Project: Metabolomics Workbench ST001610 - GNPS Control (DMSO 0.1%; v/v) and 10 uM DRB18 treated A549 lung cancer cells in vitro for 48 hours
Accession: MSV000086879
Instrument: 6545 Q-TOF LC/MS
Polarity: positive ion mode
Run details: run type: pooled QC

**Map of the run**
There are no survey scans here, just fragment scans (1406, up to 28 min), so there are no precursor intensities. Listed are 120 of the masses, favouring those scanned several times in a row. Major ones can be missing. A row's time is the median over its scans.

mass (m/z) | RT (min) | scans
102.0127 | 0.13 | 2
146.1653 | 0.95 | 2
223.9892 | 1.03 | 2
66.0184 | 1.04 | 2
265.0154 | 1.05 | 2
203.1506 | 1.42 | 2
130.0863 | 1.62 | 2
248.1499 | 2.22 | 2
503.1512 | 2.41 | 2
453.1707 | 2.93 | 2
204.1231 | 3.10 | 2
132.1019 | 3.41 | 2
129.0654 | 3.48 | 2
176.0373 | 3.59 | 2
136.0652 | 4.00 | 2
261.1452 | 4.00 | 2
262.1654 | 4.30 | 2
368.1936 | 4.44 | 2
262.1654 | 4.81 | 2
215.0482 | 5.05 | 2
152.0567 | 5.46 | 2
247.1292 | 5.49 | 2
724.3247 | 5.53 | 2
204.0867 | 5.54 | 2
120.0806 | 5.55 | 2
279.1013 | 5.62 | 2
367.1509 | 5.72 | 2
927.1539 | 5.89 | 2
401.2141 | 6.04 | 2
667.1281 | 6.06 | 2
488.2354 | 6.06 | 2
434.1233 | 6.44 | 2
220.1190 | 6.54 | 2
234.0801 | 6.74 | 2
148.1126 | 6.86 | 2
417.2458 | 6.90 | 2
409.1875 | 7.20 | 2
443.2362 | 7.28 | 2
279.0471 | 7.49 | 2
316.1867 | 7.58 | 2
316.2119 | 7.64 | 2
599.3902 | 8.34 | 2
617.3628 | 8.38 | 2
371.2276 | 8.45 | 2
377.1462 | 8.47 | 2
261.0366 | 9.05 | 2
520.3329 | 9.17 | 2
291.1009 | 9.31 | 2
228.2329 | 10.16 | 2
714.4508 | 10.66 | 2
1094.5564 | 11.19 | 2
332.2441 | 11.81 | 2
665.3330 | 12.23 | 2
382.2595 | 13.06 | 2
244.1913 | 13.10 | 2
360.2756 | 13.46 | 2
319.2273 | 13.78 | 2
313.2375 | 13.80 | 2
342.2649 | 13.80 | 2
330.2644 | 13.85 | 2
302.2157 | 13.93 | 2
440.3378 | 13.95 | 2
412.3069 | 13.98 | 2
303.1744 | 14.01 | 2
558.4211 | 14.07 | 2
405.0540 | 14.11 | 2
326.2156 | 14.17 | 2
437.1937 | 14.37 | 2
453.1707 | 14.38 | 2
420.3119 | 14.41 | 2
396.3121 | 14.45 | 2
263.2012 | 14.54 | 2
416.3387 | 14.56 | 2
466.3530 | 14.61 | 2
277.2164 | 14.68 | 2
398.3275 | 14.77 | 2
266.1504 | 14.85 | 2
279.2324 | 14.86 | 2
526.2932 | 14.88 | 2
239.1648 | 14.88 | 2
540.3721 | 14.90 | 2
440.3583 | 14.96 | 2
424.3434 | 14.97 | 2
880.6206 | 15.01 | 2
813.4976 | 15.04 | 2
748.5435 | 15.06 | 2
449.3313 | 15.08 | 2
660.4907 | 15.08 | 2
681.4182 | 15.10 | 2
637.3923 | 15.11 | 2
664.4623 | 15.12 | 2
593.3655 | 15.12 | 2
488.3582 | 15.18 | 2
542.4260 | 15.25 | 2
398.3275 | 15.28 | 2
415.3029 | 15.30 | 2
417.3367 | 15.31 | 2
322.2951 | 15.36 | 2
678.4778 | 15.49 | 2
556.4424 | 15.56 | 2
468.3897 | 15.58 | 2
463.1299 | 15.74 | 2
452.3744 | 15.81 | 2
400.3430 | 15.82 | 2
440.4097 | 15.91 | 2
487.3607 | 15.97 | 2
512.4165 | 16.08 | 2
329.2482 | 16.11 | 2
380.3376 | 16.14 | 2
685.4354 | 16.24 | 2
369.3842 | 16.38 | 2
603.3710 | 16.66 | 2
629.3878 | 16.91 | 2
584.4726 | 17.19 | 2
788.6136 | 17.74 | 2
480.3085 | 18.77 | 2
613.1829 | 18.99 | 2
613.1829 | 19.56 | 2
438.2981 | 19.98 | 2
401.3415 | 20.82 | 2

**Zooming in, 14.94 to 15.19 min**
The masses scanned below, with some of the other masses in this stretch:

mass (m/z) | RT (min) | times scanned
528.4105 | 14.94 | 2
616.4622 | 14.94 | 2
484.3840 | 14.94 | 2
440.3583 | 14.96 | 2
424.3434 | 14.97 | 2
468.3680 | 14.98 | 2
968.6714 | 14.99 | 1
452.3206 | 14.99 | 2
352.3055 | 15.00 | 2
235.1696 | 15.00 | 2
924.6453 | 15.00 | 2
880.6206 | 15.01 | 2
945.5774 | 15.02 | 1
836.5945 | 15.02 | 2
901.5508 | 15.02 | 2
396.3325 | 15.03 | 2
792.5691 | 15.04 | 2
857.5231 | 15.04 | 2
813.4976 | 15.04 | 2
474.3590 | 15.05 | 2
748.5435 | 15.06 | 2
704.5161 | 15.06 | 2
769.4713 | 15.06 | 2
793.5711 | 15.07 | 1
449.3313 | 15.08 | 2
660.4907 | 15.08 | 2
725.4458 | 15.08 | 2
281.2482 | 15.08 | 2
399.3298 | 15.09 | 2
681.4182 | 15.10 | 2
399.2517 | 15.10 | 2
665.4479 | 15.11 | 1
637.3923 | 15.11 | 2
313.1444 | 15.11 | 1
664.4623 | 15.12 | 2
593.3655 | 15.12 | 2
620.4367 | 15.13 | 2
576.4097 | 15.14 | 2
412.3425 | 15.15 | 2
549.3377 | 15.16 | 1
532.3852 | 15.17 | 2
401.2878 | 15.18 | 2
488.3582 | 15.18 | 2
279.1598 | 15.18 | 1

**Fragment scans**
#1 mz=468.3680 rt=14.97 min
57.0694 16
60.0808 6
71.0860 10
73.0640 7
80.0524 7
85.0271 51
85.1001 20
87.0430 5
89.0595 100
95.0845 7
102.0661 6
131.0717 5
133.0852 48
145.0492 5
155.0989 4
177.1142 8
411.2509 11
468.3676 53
Fragments are those of a acylcarnitine. Mass fits CAR 20:2;O, C27H49NO5, as [M+H]+. Only the carbons, unsaturation and extra oxygens of the chain are known.
Fragment ions:
- 57.0694 C4H9+
- 60.0808 C3H10N+
- 71.0860 C5H11+
- 73.0640 C4H9O+
- 85.1001 C6H13+
- 87.0430 C4H7O2+
- 95.0845 C7H11+
- 145.0492 C6H9O4+
- 468.3676 precursor

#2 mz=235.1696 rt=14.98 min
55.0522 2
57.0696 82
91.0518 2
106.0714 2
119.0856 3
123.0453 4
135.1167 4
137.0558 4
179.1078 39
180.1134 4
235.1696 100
Tentatively 3,5-Ditert-butyl-4-hydroxybenzaldehyde, CC(C)(C)c1cc(C=O)cc(C(C)(C)C)c1O (C15H22O2, [M+H]+). This scan alone may not settle the call. Confidence 0.53.
Fragment ions:
- 57.0696 C4H9+ (loss of C11H14O2)
- 135.1167 C10H15+ (loss of C5H8O2)
- 235.1696 precursor
Structure candidates for C15H22O2 [M+H]+, most likely first:
- 3,5-Ditert-butyl-4-hydroxybenzaldehyde, CC(C)(C)c1cc(C=O)cc(C(C)(C)C)c1O, p=53%
- 3,5-Di-tert-butylsalicylaldehyde, CC(C)(C)c1cc(C=O)c(O)c(C(C)(C)C)c1, p=9%
- something else, p=38%

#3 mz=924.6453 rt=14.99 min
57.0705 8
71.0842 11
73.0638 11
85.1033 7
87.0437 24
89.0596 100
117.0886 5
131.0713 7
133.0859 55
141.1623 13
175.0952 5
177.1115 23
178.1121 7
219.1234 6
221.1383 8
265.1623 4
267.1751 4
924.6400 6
[M+NH4]+ of C44H90O18; a weak lead is CCCCCCCCCCOCCOCCOCCOCCOCCOCCOCCOCCOCCOCCOCCOCCOCCOCCOCCOCCOCCO or something close to it. Confidence 0.51.
Fragment ions:
- 57.0705 C4H9+
- 73.0638 C4H9O+
- 87.0437 C4H7O2+
- 89.0596 C4H9O2+
- 133.0859 C6H13O3+
- 177.1115 C8H17O4+
- 219.1234 C10H19O5+
- 221.1383 C10H21O5+
- 924.6400 precursor
Structure candidates for C44H90O18 [M+NH4]+, most likely first:
- CCCCCCCCCCOCCOCCOCCOCCOCCOCCOCCOCCOCCOCCOCCOCCOCCOCCOCCOCCOCCO, p=41%
- something else, p=59%

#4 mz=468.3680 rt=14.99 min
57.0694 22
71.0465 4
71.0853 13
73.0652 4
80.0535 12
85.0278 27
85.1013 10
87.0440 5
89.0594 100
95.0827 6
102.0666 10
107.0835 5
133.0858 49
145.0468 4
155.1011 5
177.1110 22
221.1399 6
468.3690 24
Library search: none. No confident formula. Small ions: 133.0858 C6H13O3+, 89.0594 C4H9O2+, 87.0440 C4H7O2+, 85.1013 C6H13+, 85.0278 C4H5O2+, 71.0853 C5H11+, 57.0694 C4H9+.

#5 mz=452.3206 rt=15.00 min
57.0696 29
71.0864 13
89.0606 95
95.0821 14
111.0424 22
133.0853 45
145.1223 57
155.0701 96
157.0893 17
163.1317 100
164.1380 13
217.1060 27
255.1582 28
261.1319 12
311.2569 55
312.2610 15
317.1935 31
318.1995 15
The ion is C22H46NO8+. This scan alone may not settle the call. Confidence 0.92.
Fragment ions:
- 57.0696 C4H9+
- 71.0864 C5H11+
- 89.0606 C4H9O2+
- 133.0853 C6H13O3+
- 145.1223 C8H17O2+
- 155.0701 C8H11O3+
- 157.0893 C11H11N+•
- 217.1060 C10H17O5+
- 311.2569 C19H35O3+

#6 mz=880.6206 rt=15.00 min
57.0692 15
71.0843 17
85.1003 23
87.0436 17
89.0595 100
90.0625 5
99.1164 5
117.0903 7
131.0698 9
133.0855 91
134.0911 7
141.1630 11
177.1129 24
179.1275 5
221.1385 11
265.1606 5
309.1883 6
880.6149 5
Likely formula C42H86O17 ([M+NH4]+, ion C42H90NO17+). Confidence 0.91. Class: Organooxygen compounds.
Fragment ions:
- 57.0692 C4H9+
- 85.1003 C6H13+
- 87.0436 C4H7O2+
- 89.0595 C4H9O2+
- 99.1164 C7H15+
- 117.0903 C6H13O2+
- 131.0698 C6H11O3+
- 133.0855 C6H13O3+
- 141.1630 C10H21+
- 177.1129 C8H17O4+
- 179.1275 C8H19O4+
- 221.1385 C10H21O5+
- 880.6149 precursor

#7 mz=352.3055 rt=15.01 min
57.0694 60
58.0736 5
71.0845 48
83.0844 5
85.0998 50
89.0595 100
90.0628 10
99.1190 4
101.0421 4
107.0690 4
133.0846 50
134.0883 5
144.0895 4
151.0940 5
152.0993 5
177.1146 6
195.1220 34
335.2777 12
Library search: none. No confident formula. Neutral losses: NH3 to 335.2777. Small ions: 89.0595 C4H9O2+, 57.0694 C4H9+.

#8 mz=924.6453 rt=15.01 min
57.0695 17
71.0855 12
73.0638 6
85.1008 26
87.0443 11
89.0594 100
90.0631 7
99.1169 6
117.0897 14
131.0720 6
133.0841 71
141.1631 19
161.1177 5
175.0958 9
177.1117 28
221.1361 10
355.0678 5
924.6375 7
[M+NH4]+ of C44H90O18; a weak lead is CCCCCCCCCCOCCOCCOCCOCCOCCOCCOCCOCCOCCOCCOCCOCCOCCOCCOCCOCCOCCO or something close to it. Confidence 0.51.
Fragment ions:
- 57.0695 C4H9+
- 71.0855 C5H11+
- 73.0638 C4H9O+
- 85.1008 C6H13+
- 87.0443 C4H7O2+
- 89.0594 C4H9O2+
- 99.1169 C7H15+
- 141.1631 C10H21+
- 161.1177 C8H17O3+
- 175.0958 C8H15O4+
- 177.1117 C8H17O4+
- 924.6375 precursor
Structure candidates for C44H90O18 [M+NH4]+, most likely first:
- CCCCCCCCCCOCCOCCOCCOCCOCCOCCOCCOCCOCCOCCOCCOCCOCCOCCOCCOCCOCCO, p=41%
- something else, p=59%

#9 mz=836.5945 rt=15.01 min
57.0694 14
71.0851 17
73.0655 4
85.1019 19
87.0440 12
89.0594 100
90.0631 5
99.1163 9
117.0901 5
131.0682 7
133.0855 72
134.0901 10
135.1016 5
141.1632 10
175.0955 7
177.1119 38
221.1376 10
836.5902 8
[M+NH4]+ of C40H82O16; a weak lead is CCCCCCCCCCOCCOCCOCCOCCOCCOCCOCCOCCOCCOCCOCCOCCOCCOCCOCCO or something close to it. Confidence 0.52. Class: Organooxygen compounds.
Fragment ions:
- 57.0694 C4H9+
- 71.0851 C5H11+
- 73.0655 C4H9O+
- 85.1019 C6H13+
- 87.0440 C4H7O2+
- 89.0594 C4H9O2+
- 99.1163 C7H15+
- 117.0901 C6H13O2+
- 133.0855 C6H13O3+
- 135.1016 C6H15O3+
- 141.1632 C10H21+
- 175.0955 C8H15O4+
- 177.1119 C8H17O4+
- 221.1376 C10H21O5+
- 836.5902 precursor
Structure candidates for C40H82O16 [M+NH4]+, most likely first:
- CCCCCCCCCCOCCOCCOCCOCCOCCOCCOCCOCCOCCOCCOCCOCCOCCOCCOCCO, p=43%
- something else, p=57%

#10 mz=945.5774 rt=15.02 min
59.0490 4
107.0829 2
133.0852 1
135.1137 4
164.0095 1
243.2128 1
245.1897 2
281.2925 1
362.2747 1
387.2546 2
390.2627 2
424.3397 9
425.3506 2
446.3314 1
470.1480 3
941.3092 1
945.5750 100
Elutes with scan 3, and together they fit one molecule, C44H90O18, as [M+NH4]+ there and [M+K]+ here. That would make the ion C44H90KO18+.

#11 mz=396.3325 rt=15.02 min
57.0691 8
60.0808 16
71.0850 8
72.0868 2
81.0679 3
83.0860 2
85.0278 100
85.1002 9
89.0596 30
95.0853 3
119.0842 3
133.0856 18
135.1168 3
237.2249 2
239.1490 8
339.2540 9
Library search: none. No confident formula. Small ions: 133.0856 C6H13O3+, 89.0596 C4H9O2+, 85.0278 C4H5O2+, 71.0850 C5H11+, 60.0808 C3H10N+.

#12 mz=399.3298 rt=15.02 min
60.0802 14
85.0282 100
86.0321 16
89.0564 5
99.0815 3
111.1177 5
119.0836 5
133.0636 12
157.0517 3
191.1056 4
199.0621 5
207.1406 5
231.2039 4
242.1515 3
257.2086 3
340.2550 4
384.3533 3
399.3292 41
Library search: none. No confident formula. Small ions: 85.0282 C4H5O2+, 60.0802 C3H10N+.

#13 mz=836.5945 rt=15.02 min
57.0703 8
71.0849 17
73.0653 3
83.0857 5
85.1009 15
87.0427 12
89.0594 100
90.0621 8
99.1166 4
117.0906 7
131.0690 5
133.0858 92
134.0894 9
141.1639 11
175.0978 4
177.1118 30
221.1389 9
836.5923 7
Likely formula C40H82O16 ([M+NH4]+, ion C40H86NO16+). Confidence 0.88.
Fragment ions:
- 57.0703 C4H9+
- 71.0849 C5H11+
- 83.0857 C6H11+
- 85.1009 C6H13+
- 89.0594 C4H9O2+
- 99.1166 C7H15+
- 117.0906 C6H13O2+
- 133.0858 C6H13O3+
- 141.1639 C10H21+
- 177.1118 C8H17O4+
- 221.1389 C10H21O5+
- 836.5923 precursor
Structure candidates for C40H82O16 [M+NH4]+, most likely first:
- CCCCCCCCCCOCCOCCOCCOCCOCCOCCOCCOCCOCCOCCOCCOCCOCCOCCOCCO, p=48%
- something else, p=52%

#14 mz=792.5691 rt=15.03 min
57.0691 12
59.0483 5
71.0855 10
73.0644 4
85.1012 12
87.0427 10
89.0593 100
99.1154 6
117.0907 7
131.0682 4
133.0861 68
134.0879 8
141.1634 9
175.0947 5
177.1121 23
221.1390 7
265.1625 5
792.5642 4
[M+NH4]+ of C38H78O15; a weak lead is CCCCCCCCCCOCCOCCOCCOCCOCCOCCOCCOCCOCCOCCOCCOCCOCCOCCO or something close to it. Confidence 0.69.
Fragment ions:
- 57.0691 C4H9+
- 59.0483 C3H7O+
- 71.0855 C5H11+
- 73.0644 C4H9O+
- 85.1012 C6H13+
- 89.0593 C4H9O2+
- 117.0907 C6H13O2+
- 133.0861 C6H13O3+
- 141.1634 C10H21+
- 177.1121 C8H17O4+
- 221.1390 C10H21O5+
- 792.5642 precursor

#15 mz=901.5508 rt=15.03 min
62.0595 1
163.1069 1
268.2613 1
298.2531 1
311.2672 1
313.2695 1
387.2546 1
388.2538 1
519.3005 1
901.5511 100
Comes out with scan 6, and the two masses fit one molecule, C42H86O17, as [M+NH4]+ there and [M+K]+ here. That would make the ion C42H86KO17+.

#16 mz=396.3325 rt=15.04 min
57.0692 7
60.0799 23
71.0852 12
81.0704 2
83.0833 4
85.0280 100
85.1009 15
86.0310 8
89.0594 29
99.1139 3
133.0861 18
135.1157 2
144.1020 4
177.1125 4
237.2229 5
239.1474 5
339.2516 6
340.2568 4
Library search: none. No confident formula. Small ions: 133.0861 C6H13O3+, 89.0594 C4H9O2+, 85.1009 C6H13+, 85.0280 C4H5O2+, 71.0852 C5H11+, 57.0692 C4H9+.

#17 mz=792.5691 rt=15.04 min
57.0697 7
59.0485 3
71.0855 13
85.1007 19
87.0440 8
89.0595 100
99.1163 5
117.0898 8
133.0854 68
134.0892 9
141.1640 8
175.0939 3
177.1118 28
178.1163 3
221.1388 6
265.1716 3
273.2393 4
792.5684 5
[M+NH4]+ of C38H78O15; a weak lead is CCCCCCCCCCOCCOCCOCCOCCOCCOCCOCCOCCOCCOCCOCCOCCOCCOCCO or something close to it. Confidence 0.70.
Fragment ions:
- 57.0697 C4H9+
- 71.0855 C5H11+
- 85.1007 C6H13+
- 87.0440 C4H7O2+
- 89.0595 C4H9O2+
- 99.1163 C7H15+
- 133.0854 C6H13O3+
- 141.1640 C10H21+
- 177.1118 C8H17O4+
- 221.1388 C10H21O5+
- 792.5684 precursor

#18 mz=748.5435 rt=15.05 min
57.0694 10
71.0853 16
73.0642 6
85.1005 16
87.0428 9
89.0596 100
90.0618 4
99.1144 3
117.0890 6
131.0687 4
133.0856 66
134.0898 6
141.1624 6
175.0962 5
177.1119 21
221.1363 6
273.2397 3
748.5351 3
[M+NH4]+ of C36H74O14; a weak lead is CCCCCCCCCCOCCOCCOCCOCCOCCOCCOCCOCCOCCOCCOCCOCCOCCO or something close to it. Confidence 0.59. Class: Organooxygen compounds.
Fragment ions:
- 57.0694 C4H9+
- 71.0853 C5H11+
- 73.0642 C4H9O+
- 85.1005 C6H13+
- 89.0596 C4H9O2+
- 133.0856 C6H13O3+
- 175.0962 C8H15O4+
- 177.1119 C8H17O4+
- 748.5351 precursor

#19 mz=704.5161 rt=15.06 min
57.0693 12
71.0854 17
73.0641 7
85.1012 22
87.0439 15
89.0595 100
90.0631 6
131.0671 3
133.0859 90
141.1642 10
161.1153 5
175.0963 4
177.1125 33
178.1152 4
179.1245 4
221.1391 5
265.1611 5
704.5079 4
[M+NH4]+ of C34H70O13; a weak lead is CCCCCCCCCCOCCOCCOCCOCCOCCOCCOCCOCCOCCOCCOCCOCCO or something close to it. Confidence 0.52. Class: Organooxygen compounds.
Fragment ions:
- 57.0693 C4H9+
- 71.0854 C5H11+
- 73.0641 C4H9O+
- 85.1012 C6H13+
- 87.0439 C4H7O2+
- 89.0595 C4H9O2+
- 133.0859 C6H13O3+
- 141.1642 C10H21+
- 177.1125 C8H17O4+
- 221.1391 C10H21O5+
- 704.5079 precursor

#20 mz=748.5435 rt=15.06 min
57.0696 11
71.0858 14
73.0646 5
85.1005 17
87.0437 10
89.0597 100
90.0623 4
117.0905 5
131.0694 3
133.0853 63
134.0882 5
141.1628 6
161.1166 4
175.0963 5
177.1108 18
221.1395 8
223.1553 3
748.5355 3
[M+NH4]+ of C36H74O14; a weak lead is CCCCCCCCCCOCCOCCOCCOCCOCCOCCOCCOCCOCCOCCOCCOCCOCCO or something close to it. Confidence 0.60. Class: Organooxygen compounds.
Fragment ions:
- 57.0696 C4H9+
- 71.0858 C5H11+
- 73.0646 C4H9O+
- 85.1005 C6H13+
- 87.0437 C4H7O2+
- 89.0597 C4H9O2+
- 117.0905 C6H13O2+
- 133.0853 C6H13O3+
- 141.1628 C10H21+
- 161.1166 C8H17O3+
- 175.0963 C8H15O4+
- 748.5355 precursor

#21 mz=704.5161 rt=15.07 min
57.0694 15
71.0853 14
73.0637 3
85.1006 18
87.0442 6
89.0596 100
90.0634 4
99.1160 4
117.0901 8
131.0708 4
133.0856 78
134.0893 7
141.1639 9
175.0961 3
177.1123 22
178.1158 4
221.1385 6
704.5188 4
[M+NH4]+ of C34H70O13; a weak lead is CCCCCCCCCCOCCOCCOCCOCCOCCOCCOCCOCCOCCOCCOCCOCCO or something close to it. Confidence 0.52.
Fragment ions:
- 57.0694 C4H9+
- 71.0853 C5H11+
- 85.1006 C6H13+
- 87.0442 C4H7O2+
- 89.0596 C4H9O2+
- 117.0901 C6H13O2+
- 133.0856 C6H13O3+
- 141.1639 C10H21+
- 177.1123 C8H17O4+
- 221.1385 C10H21O5+
- 704.5188 precursor

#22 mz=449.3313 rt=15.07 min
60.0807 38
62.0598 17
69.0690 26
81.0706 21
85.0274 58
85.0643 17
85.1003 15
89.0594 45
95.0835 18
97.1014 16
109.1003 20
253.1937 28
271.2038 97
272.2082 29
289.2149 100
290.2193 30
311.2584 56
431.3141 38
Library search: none. No confident formula. Small ions: 97.1014 C7H13+, 89.0594 C4H9O2+, 62.0598 C2H8NO+, 60.0807 C3H10N+.

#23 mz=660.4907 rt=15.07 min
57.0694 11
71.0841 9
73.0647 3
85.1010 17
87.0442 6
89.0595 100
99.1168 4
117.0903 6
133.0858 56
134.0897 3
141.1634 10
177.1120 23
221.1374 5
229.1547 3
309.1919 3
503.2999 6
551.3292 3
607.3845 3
[M+NH4]+ of C32H66O12; a weak lead is CCCCCCCCCCOCCOCCOCCOCCOCCOCCOCCOCCOCCOCCOCCO or something close to it. Confidence 0.60.
Fragment ions:
- 57.0694 C4H9+
- 85.1010 C6H13+
- 87.0442 C4H7O2+
- 89.0595 C4H9O2+
- 117.0903 C6H13O2+
- 133.0858 C6H13O3+
- 141.1634 C10H21+
- 177.1120 C8H17O4+
- 221.1374 C10H21O5+

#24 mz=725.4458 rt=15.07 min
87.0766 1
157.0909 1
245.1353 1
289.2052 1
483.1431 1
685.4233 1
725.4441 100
Appears at about the same time as scan 19, and the two masses fit one molecule, C34H70O13, as [M+NH4]+ there and [M+K]+ here. The ion is then C34H70KO13+.

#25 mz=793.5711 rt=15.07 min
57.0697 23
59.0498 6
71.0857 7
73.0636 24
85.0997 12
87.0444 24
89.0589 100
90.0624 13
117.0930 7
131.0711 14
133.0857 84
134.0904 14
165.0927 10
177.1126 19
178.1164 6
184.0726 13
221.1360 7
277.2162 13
[M+NH4]+ of C38H78O15; a weak lead is CCCCCCCCCCOCCOCCOCCOCCOCCOCCOCCOCCOCCOCCOCCOCCOCCOCCO or something close to it. The selected precursor is its M+1 isotope peak. Confidence 0.57.

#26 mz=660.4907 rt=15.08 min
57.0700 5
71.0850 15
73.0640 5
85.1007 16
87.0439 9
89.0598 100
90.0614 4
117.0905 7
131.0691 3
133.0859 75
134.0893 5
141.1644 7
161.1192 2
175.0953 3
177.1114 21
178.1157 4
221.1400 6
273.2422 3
[M+NH4]+ of C32H66O12; a weak lead is CCCCCCCCCCOCCOCCOCCOCCOCCOCCOCCOCCOCCOCCOCCO or something close to it. Confidence 0.60. Class: Organooxygen compounds.
Fragment ions:
- 57.0700 C4H9+
- 71.0850 C5H11+
- 73.0640 C4H9O+
- 85.1007 C6H13+
- 87.0439 C4H7O2+
- 89.0598 C4H9O2+
- 117.0905 C6H13O2+
- 133.0859 C6H13O3+
- 141.1644 C10H21+
- 177.1114 C8H17O4+

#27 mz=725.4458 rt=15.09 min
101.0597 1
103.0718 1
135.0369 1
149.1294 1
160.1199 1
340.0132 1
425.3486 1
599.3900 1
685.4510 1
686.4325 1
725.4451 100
Appears at about the same time as scan 19, and the two masses fit one molecule, C34H70O13, as [M+NH4]+ there and [M+K]+ here. That would make the ion C34H70KO13+.

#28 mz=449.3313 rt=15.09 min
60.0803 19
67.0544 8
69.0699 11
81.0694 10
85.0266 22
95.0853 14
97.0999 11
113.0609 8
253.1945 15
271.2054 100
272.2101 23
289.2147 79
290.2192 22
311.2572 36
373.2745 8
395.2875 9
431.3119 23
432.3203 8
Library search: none. No confident formula. Small ions: 95.0853 C7H11+, 81.0694 C6H9+, 69.0699 C5H9+, 67.0544 C5H7+, 60.0803 C3H10N+.

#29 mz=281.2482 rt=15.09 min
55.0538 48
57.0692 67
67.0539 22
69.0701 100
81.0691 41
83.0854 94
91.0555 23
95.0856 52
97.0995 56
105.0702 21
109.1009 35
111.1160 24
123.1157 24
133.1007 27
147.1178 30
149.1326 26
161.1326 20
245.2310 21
The ion is C18H33O2+. Confidence 1.00.
Fragment ions:
- 55.0538 C4H7+
- 57.0692 C4H9+
- 67.0539 C5H7+
- 69.0701 C5H9+
- 81.0691 C6H9+
- 83.0854 C6H11+ (loss of C12H22O2)
- 95.0856 C7H11+ (loss of C11H22O2)
- 105.0702 C8H9+
- 109.1009 C8H13+ (loss of C10H20O2)
- 111.1160 C8H15+ (loss of C10H18O2)
- 133.1007 C10H13+
- 149.1326 C11H17+ (loss of C7H16O2)

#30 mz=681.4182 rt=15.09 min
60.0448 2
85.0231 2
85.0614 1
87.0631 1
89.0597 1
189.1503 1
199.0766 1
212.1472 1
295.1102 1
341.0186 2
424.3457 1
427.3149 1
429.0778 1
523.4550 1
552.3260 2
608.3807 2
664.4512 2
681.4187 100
Comes out with scan 23, and together they fit one molecule, C32H66O12, as [M+NH4]+ there and [M+K]+ here. The ion is then C32H66KO12+.

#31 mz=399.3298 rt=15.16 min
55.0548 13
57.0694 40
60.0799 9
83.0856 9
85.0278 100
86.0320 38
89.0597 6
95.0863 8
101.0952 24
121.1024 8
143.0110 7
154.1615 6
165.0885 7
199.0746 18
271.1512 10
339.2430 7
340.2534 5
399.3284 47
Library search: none. No confident formula. Small ions: 89.0597 C4H9O2+, 85.0278 C4H5O2+, 83.0856 C6H11+, 57.0694 C4H9+, 55.0548 C4H7+.

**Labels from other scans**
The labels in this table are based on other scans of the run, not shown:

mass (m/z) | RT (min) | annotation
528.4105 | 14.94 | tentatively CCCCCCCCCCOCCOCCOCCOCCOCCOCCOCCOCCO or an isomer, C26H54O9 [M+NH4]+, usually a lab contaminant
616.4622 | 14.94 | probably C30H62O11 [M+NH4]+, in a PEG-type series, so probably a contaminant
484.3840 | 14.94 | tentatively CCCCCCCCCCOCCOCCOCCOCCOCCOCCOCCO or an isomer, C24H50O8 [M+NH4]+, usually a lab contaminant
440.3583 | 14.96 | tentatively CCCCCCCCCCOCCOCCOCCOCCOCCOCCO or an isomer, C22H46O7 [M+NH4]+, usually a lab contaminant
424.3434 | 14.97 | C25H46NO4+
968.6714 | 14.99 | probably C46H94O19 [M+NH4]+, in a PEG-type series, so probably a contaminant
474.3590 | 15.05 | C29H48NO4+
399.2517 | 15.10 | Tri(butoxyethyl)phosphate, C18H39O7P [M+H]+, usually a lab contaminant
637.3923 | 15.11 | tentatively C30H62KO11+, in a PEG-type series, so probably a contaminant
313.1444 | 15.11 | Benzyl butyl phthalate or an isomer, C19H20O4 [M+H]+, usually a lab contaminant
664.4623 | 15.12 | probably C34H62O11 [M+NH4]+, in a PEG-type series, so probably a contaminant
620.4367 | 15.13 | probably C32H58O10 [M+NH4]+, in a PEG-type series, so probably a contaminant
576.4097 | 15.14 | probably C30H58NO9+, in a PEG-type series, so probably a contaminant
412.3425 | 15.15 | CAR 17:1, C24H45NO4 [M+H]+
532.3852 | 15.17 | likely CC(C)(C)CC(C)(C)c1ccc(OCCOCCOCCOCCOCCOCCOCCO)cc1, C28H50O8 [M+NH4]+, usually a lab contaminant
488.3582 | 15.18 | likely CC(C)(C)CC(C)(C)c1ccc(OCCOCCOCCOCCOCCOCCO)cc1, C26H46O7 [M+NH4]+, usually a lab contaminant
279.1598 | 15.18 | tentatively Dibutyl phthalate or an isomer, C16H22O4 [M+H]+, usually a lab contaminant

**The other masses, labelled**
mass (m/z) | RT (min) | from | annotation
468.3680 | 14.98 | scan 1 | CAR 20:2;O, C27H49NO5 [M+H]+
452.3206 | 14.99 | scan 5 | probably C22H46NO8+
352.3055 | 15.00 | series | likely a PEG-type polymer or detergent, one of a series 44.026 Da apart in neutral mass
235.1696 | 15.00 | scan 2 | tentatively 3,5-Ditert-butyl-4-hydroxybenzaldehyde, C15H22O2 [M+H]+, usually a lab contaminant
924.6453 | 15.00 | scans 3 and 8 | tentatively CCCCCCCCCCOCCOCCOCCOCCOCCOCCOCCOCCOCCOCCOCCOCCOCCOCCOCCOCCOCCO or an isomer, C44H90O18 [M+NH4]+, usually a lab contaminant
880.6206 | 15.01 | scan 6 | probably C42H86O17 [M+NH4]+, in a PEG-type series, so probably a contaminant
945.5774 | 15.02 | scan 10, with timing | probably [M+K]+ of the molecule that gives 924.6453 (C44H90O18), usually a lab contaminant
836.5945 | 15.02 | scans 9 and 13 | tentatively CCCCCCCCCCOCCOCCOCCOCCOCCOCCOCCOCCOCCOCCOCCOCCOCCOCCOCCO or an isomer, C40H82O16 [M+NH4]+, usually a lab contaminant
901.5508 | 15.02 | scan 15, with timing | probably [M+K]+ of the molecule that gives 880.6206 (C42H86O17), in a PEG-type series, so probably a contaminant
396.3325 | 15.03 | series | likely a PEG-type polymer or detergent, one of a series 44.026 Da apart in neutral mass
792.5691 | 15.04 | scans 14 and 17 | tentatively CCCCCCCCCCOCCOCCOCCOCCOCCOCCOCCOCCOCCOCCOCCOCCOCCOCCO or an isomer, C38H78O15 [M+NH4]+, usually a lab contaminant
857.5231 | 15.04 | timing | probably [M+K]+ of the molecule that gives 836.5945 (C40H82O16), usually a lab contaminant
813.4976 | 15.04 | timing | probably [M+K]+ of the molecule that gives 792.5691 (C38H78O15), usually a lab contaminant
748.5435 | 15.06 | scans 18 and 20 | tentatively CCCCCCCCCCOCCOCCOCCOCCOCCOCCOCCOCCOCCOCCOCCOCCOCCO or an isomer, C36H74O14 [M+NH4]+, usually a lab contaminant
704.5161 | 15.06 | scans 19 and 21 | tentatively CCCCCCCCCCOCCOCCOCCOCCOCCOCCOCCOCCOCCOCCOCCOCCO or an isomer, C34H70O13 [M+NH4]+, usually a lab contaminant
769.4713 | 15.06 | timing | probably [M+K]+ of the molecule that gives 748.5435 (C36H74O14), usually a lab contaminant
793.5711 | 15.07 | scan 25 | perhaps an isotope peak of C38H82NO15+
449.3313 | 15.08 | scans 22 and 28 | unassigned
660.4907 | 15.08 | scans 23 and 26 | tentatively CCCCCCCCCCOCCOCCOCCOCCOCCOCCOCCOCCOCCOCCOCCO or an isomer, C32H66O12 [M+NH4]+, usually a lab contaminant
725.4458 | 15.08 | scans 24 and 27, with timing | probably [M+K]+ of the molecule that gives 704.5161 (C34H70O13), usually a lab contaminant
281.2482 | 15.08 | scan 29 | C18H33O2+
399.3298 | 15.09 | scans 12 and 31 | unassigned
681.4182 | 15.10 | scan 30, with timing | probably [M+K]+ of the molecule that gives 660.4907 (tentatively CCCCCCCCCCOCCOCCOCCOCCOCCOCCOCCOCCOCCOCCOCCO or an isomer), usually a lab contaminant
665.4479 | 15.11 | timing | probably [M+Na]+ of the molecule that gives 660.4907 (tentatively CCCCCCCCCCOCCOCCOCCOCCOCCOCCOCCOCCOCCOCCOCCO or an isomer), usually a lab contaminant
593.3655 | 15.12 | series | likely a PEG-type polymer or detergent, one of a series 44.026 Da apart in neutral mass
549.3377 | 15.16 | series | likely a PEG-type polymer or detergent, one of a series 44.026 Da apart in neutral mass
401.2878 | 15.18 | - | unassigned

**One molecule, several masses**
- At 15.00 min, 2 masses probably come from one molecule, tentatively CCCCCCCCCCOCCOCCOCCOCCOCCOCCOCCOCCOCCOCCOCCOCCOCCOCCOCCOCCOCCO or an isomer (C44H90O18), usually a lab contaminant: 924.6453 [M+NH4]+ and 945.5774 [M+K]+.
- At 15.01 min, 2 masses probably come from one molecule, C42H86O17, in a PEG-type series, so probably a contaminant: 880.6206 [M+NH4]+ and 901.5508 [M+K]+.
- At 15.02 min, 2 masses probably come from one molecule, tentatively CCCCCCCCCCOCCOCCOCCOCCOCCOCCOCCOCCOCCOCCOCCOCCOCCOCCOCCO or an isomer (C40H82O16), usually a lab contaminant: 836.5945 [M+NH4]+ and 857.5231 [M+K]+.
- At 15.04 min, 2 masses probably come from one molecule, tentatively CCCCCCCCCCOCCOCCOCCOCCOCCOCCOCCOCCOCCOCCOCCOCCOCCOCCO or an isomer (C38H78O15), usually a lab contaminant: 792.5691 [M+NH4]+ and 813.4976 [M+K]+.
- At 15.06 min, 2 masses probably come from one molecule, tentatively CCCCCCCCCCOCCOCCOCCOCCOCCOCCOCCOCCOCCOCCOCCOCCOCCO or an isomer (C36H74O14), usually a lab contaminant: 748.5435 [M+NH4]+ and 769.4713 [M+K]+.
- At 15.06 min, 2 masses probably come from one molecule, tentatively CCCCCCCCCCOCCOCCOCCOCCOCCOCCOCCOCCOCCOCCOCCOCCO or an isomer (C34H70O13), usually a lab contaminant: 704.5161 [M+NH4]+ and 725.4458 [M+K]+.
- At 15.08 min, 3 masses probably come from one molecule, tentatively CCCCCCCCCCOCCOCCOCCOCCOCCOCCOCCOCCOCCOCCOCCO or an isomer (C32H66O12), usually a lab contaminant: 660.4907 [M+NH4]+, 665.4479 [M+Na]+ and 681.4182 [M+K]+.